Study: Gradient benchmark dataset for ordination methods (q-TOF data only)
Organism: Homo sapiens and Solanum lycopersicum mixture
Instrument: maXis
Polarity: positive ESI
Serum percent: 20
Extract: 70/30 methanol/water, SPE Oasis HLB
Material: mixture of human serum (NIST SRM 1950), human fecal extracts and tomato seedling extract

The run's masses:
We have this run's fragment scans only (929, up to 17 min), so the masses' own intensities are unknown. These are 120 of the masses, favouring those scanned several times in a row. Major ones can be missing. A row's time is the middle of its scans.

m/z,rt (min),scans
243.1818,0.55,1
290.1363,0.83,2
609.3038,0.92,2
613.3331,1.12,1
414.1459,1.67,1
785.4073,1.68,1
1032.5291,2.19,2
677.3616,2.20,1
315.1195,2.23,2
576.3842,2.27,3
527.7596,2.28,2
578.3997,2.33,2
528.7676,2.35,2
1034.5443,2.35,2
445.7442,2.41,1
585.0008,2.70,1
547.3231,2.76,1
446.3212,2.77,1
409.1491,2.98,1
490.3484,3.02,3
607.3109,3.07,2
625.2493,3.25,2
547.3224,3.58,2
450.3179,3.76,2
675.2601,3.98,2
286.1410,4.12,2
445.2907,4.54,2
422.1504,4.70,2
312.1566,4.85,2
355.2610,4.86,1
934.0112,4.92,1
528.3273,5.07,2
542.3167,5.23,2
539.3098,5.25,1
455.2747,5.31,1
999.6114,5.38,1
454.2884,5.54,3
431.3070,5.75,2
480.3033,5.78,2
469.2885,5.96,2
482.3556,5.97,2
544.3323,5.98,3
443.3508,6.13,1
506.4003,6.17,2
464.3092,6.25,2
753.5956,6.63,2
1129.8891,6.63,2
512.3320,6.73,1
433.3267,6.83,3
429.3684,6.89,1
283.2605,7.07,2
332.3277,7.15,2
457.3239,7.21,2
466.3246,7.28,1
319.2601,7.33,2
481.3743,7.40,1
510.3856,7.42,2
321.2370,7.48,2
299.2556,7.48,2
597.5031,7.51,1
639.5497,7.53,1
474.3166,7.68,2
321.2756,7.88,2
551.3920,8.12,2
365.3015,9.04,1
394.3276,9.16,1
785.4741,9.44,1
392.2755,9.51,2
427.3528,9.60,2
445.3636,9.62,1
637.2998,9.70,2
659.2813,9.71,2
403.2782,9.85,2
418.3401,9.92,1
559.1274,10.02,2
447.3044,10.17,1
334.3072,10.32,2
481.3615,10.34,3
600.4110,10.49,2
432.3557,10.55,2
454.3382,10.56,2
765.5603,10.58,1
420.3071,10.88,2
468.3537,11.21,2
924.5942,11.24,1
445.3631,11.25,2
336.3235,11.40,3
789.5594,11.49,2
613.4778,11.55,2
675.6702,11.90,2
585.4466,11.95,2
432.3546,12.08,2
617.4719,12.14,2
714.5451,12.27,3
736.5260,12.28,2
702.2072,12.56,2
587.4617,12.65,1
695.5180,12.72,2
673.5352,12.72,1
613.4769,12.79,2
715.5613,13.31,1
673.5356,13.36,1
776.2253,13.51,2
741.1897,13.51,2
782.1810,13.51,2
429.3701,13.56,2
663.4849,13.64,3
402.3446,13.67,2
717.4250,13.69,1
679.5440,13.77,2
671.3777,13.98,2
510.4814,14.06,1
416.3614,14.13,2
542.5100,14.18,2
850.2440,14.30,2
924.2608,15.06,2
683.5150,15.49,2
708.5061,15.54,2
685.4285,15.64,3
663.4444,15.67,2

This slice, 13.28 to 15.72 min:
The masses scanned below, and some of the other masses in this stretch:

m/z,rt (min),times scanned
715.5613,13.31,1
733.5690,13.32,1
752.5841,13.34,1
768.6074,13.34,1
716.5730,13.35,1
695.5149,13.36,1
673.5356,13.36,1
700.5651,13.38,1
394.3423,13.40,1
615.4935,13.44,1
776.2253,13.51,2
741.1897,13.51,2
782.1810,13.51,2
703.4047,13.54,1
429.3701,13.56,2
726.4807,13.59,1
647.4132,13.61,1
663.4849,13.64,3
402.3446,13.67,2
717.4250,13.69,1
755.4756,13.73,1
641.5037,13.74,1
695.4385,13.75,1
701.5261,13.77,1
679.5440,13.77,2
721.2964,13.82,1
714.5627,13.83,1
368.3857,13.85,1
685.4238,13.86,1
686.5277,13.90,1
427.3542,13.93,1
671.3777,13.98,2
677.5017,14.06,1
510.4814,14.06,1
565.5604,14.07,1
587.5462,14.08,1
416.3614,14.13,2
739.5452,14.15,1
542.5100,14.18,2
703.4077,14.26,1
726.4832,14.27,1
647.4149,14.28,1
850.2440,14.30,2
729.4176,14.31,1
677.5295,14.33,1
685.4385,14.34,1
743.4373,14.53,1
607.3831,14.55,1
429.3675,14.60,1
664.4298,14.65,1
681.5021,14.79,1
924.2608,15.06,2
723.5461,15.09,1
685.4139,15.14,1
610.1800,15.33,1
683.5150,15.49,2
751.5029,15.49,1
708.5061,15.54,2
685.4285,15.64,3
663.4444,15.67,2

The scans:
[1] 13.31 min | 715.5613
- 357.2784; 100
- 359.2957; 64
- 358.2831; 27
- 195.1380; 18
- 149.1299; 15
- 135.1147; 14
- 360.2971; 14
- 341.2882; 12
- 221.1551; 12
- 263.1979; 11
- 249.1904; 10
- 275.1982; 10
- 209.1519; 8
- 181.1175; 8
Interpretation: No annotation.

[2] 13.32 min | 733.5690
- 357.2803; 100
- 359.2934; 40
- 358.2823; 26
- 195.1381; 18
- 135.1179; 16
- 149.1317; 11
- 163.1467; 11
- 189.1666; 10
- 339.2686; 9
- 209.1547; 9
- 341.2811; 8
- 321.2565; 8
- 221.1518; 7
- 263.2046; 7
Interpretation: Tentative composition C48H77O5+. Another ion of the same compound would help confirm this.

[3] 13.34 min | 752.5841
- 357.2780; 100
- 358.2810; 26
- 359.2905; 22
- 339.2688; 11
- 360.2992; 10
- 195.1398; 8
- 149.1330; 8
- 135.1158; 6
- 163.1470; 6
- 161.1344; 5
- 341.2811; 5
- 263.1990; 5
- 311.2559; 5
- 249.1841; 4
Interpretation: Tentatively CC(CCC(=O)O)C1CCC2C3CCC4CC(OC(=O)CCC(C)C5CCC6C7CCC8CC(O)CCC8(C)C7CC(O)C56C)CCC4(C)C3CCC12C or a related isomer (C48H78O6, [M+H]+). What was isolated is the M+1 isotope of that ion.

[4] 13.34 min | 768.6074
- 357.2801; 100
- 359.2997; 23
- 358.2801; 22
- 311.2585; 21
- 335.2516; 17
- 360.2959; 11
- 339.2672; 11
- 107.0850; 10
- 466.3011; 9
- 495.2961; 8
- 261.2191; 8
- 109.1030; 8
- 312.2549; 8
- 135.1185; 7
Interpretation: Tentative composition C48H82NO6+.

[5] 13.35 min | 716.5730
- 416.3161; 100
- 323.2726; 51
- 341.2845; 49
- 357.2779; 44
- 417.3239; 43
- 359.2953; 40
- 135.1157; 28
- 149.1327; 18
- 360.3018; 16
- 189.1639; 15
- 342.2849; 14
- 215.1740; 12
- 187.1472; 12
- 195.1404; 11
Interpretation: C44H78NO6+; most likely C44H77NO6 as [M+H]+. No structure assigned. This scan alone may not settle the call.
Ranked candidates for C44H77NO6 [M+H]+:
  CCCCCCC(O)CCCCCCCCCCC(=O)OC1CCC2(C)C(CCC3C2CCC2(C)C(C(C)CCC(=O)NCC(=O)O)CCC32)C1 (in silico) (0.12)
  not listed (0.88)
Peaks:
  135.1157 C10H15+
  149.1327 C11H17+
  187.1472 C14H19+
  189.1639 C14H21+
  323.2726 C24H35+
  357.2779 C24H37O2+
  360.3018 C24H40O2+•
  416.3161 C26H42NO3+
  417.3239 C26H43NO3+•

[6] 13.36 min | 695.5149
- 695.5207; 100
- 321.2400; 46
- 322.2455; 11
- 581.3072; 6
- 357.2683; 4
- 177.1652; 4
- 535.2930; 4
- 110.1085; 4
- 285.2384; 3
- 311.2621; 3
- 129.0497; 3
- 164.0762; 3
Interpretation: Tentatively CCCCCCCCC=CCCCCCCCC(=O)OC1CCC2(C)C(C1)CC(O)C1C2CC(O)C2(C)C(C(C)CCC(=O)O)CCC12 or a related isomer (C42H72O6, [M+Na]+). Another ion of the same compound would help confirm this.

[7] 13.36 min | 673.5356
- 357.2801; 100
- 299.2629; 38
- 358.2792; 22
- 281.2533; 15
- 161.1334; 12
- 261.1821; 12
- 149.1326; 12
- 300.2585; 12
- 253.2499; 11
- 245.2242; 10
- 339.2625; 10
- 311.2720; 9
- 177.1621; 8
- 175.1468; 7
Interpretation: Unassigned.

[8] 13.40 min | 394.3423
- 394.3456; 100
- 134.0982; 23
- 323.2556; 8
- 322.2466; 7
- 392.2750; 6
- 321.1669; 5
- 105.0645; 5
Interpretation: The ion is C28H44N+. This scan alone may not settle the call.

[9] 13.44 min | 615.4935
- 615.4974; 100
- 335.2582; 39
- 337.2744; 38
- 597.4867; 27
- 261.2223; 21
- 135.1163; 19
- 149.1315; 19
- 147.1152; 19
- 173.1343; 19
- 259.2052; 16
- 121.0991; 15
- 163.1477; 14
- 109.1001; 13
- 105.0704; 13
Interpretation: Tentative composition C39H67O5+.

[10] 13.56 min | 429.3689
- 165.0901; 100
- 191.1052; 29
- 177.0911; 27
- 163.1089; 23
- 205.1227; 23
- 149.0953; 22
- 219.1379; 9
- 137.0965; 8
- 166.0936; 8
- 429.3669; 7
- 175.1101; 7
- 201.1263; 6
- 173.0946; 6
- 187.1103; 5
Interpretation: C29H49O2+; most likely C29H48O2 as [M+H]+. No structure assigned. Class: Prenol lipids.
Peaks:
  137.0965 C9H13O+
  149.0953 C10H13O+
  165.0901 C10H13O2+
  173.0946 C12H13O+
  177.0911 C11H13O2+
  187.1103 C13H15O+
  191.1052 C12H15O2+
  201.1263 C14H17O+
  219.1379 C14H19O2+
  429.3669 C29H49O2+ (precursor)

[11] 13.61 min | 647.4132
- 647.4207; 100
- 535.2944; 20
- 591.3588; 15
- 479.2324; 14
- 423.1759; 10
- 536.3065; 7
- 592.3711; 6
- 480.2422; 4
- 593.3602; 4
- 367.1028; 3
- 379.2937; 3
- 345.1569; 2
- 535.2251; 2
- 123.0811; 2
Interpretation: Unassigned.

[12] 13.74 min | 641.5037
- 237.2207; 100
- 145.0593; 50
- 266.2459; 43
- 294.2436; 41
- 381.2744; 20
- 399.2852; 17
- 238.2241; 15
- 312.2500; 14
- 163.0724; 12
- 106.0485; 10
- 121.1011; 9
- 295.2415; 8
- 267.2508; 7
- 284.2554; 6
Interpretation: C36H69N2O7+; most likely C36H68N2O7 as [M+H]+. No structure assigned. Class: Carboxylic acids and derivatives. This scan alone may not settle the call.
Ranked candidates for C36H68N2O7 [M+H]+:
  CC(C)CCCCCCCCCCCC(=O)OC(CCCCCCCCCCC(C)C)CC(=O)NCC(=O)NC(CO)C(=O)O (0.08)
  Topostin D (D640), CCCCCCCCCCCCCC(CC(=O)NCC(=O)NC(CO)C(=O)O)OC(=O)CCCCCCCCCCCC(C)C (0.08)
  NAGlySer 15:0/16:0, CCCCCCCCCCCCCCC(=O)OC(CCCCCCCC)CCCCCCC(=O)NCC(=O)NC(CO)C(=O)O (0.04)
  not listed (0.80)
Peaks:
  121.1011 C9H13+
  145.0593 C5H9N2O3+
  237.2207 C16H29O+
  266.2459 C17H32NO+
  295.2415 C22H31+
  381.2744 C21H37N2O4+
  399.2852 C21H39N2O5+

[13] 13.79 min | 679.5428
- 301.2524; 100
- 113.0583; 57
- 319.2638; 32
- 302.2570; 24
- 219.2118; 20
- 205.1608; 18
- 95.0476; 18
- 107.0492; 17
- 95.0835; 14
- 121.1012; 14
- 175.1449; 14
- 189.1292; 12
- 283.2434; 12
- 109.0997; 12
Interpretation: By mass alone: 121.1012 C9H13+, 107.0492 C7H7O+.

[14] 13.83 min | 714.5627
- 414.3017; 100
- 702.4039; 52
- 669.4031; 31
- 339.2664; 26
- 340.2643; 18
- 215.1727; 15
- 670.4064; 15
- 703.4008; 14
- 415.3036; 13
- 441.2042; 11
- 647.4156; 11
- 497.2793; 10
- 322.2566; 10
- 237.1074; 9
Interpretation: Tentative composition C44H76NO6+. The call may need more than this one scan. Some main peaks are unassigned, so the spectrum may be mixed.

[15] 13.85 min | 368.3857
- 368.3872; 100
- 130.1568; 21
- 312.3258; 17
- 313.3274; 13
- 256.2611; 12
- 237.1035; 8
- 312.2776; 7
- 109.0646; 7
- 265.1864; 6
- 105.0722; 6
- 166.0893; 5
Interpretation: Tentative composition C24H50NO+. This scan alone may not settle the call.

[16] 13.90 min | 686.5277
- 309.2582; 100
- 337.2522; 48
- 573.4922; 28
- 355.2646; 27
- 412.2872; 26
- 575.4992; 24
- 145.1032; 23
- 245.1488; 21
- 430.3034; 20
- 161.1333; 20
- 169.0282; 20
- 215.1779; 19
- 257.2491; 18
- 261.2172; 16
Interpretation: Tentative composition C42H72NO6+.

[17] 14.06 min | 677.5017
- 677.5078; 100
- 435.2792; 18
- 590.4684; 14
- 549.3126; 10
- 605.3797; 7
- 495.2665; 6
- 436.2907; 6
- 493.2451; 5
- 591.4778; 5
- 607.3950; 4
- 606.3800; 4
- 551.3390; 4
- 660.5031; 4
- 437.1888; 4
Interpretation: The ion is C37H70N2NaO7+. This scan alone may not settle the call.

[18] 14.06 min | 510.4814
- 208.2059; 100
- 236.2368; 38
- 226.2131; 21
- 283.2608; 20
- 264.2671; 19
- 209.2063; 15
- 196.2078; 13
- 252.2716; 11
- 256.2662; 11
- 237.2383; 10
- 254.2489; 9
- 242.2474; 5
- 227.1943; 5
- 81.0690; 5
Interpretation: Tentatively the lipid Cer 32:1;O2 (C32H63NO3, [M+H]+). This scan alone may not settle the call.
Peaks:
  81.0690 C6H9+
  208.2059 C14H26N+
  236.2368 C16H30N+
  242.2474 C15H32NO+
  264.2671 C18H34N+

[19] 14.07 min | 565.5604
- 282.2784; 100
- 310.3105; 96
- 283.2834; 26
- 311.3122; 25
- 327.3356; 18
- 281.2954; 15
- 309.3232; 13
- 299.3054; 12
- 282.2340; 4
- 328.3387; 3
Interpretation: Tentatively N-[2-(hexadecanoylamino)ethyl]octadecanamide, CCCCCCCCCCCCCCCCCC(=O)NCCNC(=O)CCCCCCCCCCCCCCC or a related isomer (C36H72N2O2, [M+H]+). Class: Fatty Acyls.
Ranked candidates for C36H72N2O2 [M+H]+:
  N-[2-(hexadecanoylamino)ethyl]octadecanamide, CCCCCCCCCCCCCCCCCC(=O)NCCNC(=O)CCCCCCCCCCCCCCC (0.43)
  not listed (0.57)
Peaks:
  282.2784 C18H36NO+
  299.3054 C18H39N2O+
  310.3105 C20H40NO+
  327.3356 C20H43N2O+

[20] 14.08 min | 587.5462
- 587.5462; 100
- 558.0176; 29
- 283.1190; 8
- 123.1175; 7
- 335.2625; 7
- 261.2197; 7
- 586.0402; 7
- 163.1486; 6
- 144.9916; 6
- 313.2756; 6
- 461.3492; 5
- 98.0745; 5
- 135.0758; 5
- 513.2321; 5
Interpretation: The ion is C36H72N2NaO2+. Another ion of the same compound would help confirm this.

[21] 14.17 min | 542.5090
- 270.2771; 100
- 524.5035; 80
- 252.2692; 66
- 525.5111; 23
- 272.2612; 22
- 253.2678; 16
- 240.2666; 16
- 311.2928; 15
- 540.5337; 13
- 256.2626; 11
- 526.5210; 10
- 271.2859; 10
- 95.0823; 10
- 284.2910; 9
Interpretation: The ion is C33H68NO4+.

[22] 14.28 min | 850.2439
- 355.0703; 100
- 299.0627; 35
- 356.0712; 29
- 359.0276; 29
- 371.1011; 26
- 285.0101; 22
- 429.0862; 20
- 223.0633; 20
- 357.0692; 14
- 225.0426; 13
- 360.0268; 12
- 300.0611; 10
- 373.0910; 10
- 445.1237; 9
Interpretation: Reads as siloxane background ion.

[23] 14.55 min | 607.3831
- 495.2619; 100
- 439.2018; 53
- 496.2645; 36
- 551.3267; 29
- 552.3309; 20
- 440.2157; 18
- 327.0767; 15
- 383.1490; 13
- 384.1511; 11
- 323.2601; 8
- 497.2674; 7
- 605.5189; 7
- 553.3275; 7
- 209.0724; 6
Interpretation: Tentative composition C38H56O4P+. This scan alone may not settle the call.

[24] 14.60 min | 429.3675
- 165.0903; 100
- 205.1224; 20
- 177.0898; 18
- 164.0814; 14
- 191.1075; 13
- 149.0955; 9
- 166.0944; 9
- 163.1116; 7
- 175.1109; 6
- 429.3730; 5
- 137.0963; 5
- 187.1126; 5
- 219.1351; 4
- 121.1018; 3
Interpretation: C29H49O2+; most likely C29H48O2 as [M+H]+. No structure assigned. Class: Prenol lipids.
Peaks:
  137.0963 C9H13O+
  149.0955 C10H13O+
  163.1116 C11H15O+
  165.0903 C10H13O2+
  175.1109 C12H15O+
  177.0898 C11H13O2+
  205.1224 C13H17O2+
  429.3730 C29H49O2+ (precursor)

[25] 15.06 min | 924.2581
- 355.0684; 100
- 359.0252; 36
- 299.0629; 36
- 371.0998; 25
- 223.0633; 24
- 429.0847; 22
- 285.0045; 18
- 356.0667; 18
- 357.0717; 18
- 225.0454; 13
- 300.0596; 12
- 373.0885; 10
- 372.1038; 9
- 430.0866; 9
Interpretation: Reads as siloxane background ion.

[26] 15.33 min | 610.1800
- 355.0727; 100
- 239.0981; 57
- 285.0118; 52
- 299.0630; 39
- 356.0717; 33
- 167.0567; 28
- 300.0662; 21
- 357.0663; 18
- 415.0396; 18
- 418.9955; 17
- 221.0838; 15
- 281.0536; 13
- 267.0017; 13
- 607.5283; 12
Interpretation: Unknown.

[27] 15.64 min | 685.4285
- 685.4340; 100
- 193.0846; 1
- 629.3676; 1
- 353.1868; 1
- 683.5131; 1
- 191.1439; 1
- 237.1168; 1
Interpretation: Tentative composition C42H63NaO4P+. Another ion of the same compound would help confirm this.

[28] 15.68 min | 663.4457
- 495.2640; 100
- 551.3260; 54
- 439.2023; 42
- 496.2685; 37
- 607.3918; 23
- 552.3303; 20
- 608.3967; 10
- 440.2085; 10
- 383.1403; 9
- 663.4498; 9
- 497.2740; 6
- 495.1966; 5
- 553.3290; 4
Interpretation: [M+H]+ of C42H63O4P, probably Tris(2,4-di-tert-butylphenyl)phosphate, CC(C)(C)c1ccc(OP(=O)(Oc2ccc(C(C)(C)C)cc2C(C)(C)C)Oc2ccc(C(C)(C)C)cc2C(C)(C)C)c(C(C)(C)C)c1.
Ranked candidates for C42H63O4P [M+H]+:
  Tris(2,4-di-tert-butylphenyl)phosphate, CC(C)(C)c1ccc(OP(=O)(Oc2ccc(C(C)(C)C)cc2C(C)(C)C)Oc2ccc(C(C)(C)C)cc2C(C)(C)C)c(C(C)(C)C)c1 (0.84)
  not listed (0.16)
Peaks:
  383.1403 C22H24O4P+
  439.2023 C26H32O4P+
  495.2640 C30H40O4P+
  551.3260 C34H48O4P+
  663.4498 C42H64O4P+ (precursor)

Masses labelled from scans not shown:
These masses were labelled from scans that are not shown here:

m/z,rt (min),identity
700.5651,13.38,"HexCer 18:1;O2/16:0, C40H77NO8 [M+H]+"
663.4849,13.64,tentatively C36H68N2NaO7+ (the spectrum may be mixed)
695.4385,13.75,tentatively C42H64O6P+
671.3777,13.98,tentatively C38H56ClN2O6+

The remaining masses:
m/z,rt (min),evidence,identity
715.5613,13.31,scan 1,no label
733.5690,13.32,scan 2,tentatively C48H77O5+
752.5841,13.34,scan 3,perhaps an isotope peak of C48H79O6+
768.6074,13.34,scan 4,tentatively C48H82NO6+
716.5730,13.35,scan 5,probably C44H77NO6 [M+H]+
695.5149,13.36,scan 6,"tentatively CCCCCCCCC=CCCCCCCCC(=O)OC1CCC2(C)C(C1)CC(O)C1C2CC(O)C2(C)C(C(C)CCC(=O)O)CCC12 or an isomer, C42H72O6 [M+Na]+"
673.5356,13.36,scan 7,no label
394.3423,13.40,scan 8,probably C28H44N+
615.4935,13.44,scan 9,tentatively C39H67O5+
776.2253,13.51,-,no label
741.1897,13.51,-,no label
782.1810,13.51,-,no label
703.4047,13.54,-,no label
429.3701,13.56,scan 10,probably C29H48O2 [M+H]+
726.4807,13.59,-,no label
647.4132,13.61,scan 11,no label
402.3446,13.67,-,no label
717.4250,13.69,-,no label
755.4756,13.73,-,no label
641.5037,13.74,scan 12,probably C36H68N2O7 [M+H]+
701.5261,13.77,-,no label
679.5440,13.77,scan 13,no label
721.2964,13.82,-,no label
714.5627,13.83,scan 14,tentatively C44H76NO6+ (the spectrum may be mixed)
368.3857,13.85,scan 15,tentatively C24H50NO+
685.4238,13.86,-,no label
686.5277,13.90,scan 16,tentatively C42H72NO6+
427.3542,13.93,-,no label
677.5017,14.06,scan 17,probably C37H70N2NaO7+
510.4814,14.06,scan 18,"tentatively Cer 32:1;O2, C32H63NO3 [M+H]+"
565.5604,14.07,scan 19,"tentatively N-[2-(hexadecanoylamino)ethyl]octadecanamide or an isomer, C36H72N2O2 [M+H]+, usually a lab contaminant"
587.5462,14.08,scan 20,probably C36H72N2NaO2+
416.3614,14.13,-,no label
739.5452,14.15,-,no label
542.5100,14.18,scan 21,probably C33H68NO4+
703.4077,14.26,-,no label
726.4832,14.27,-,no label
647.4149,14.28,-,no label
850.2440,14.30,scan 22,probably a siloxane background ion
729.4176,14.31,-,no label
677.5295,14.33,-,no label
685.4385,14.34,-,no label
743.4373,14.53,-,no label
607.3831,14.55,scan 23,tentatively C38H56O4P+
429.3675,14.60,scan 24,probably C29H48O2 [M+H]+
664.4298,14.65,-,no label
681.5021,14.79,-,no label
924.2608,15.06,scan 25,probably a siloxane background ion
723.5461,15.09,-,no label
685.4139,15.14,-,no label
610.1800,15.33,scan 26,no label
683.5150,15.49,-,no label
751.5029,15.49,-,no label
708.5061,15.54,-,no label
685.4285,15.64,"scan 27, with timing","probably [M+Na]+ of the molecule that gives 663.4444 (likely Tris(2,4-di-tert-butylphenyl)phosphate), usually a lab contaminant"
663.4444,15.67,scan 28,"likely Tris(2,4-di-tert-butylphenyl)phosphate, C42H63O4P [M+H]+, usually a lab contaminant"

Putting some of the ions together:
- At 15.67 min, 2 masses probably come from one molecule, likely Tris(2,4-di-tert-butylphenyl)phosphate (C42H63O4P), usually a lab contaminant: 663.4444 [M+H]+ and 685.4285 [M+Na]+.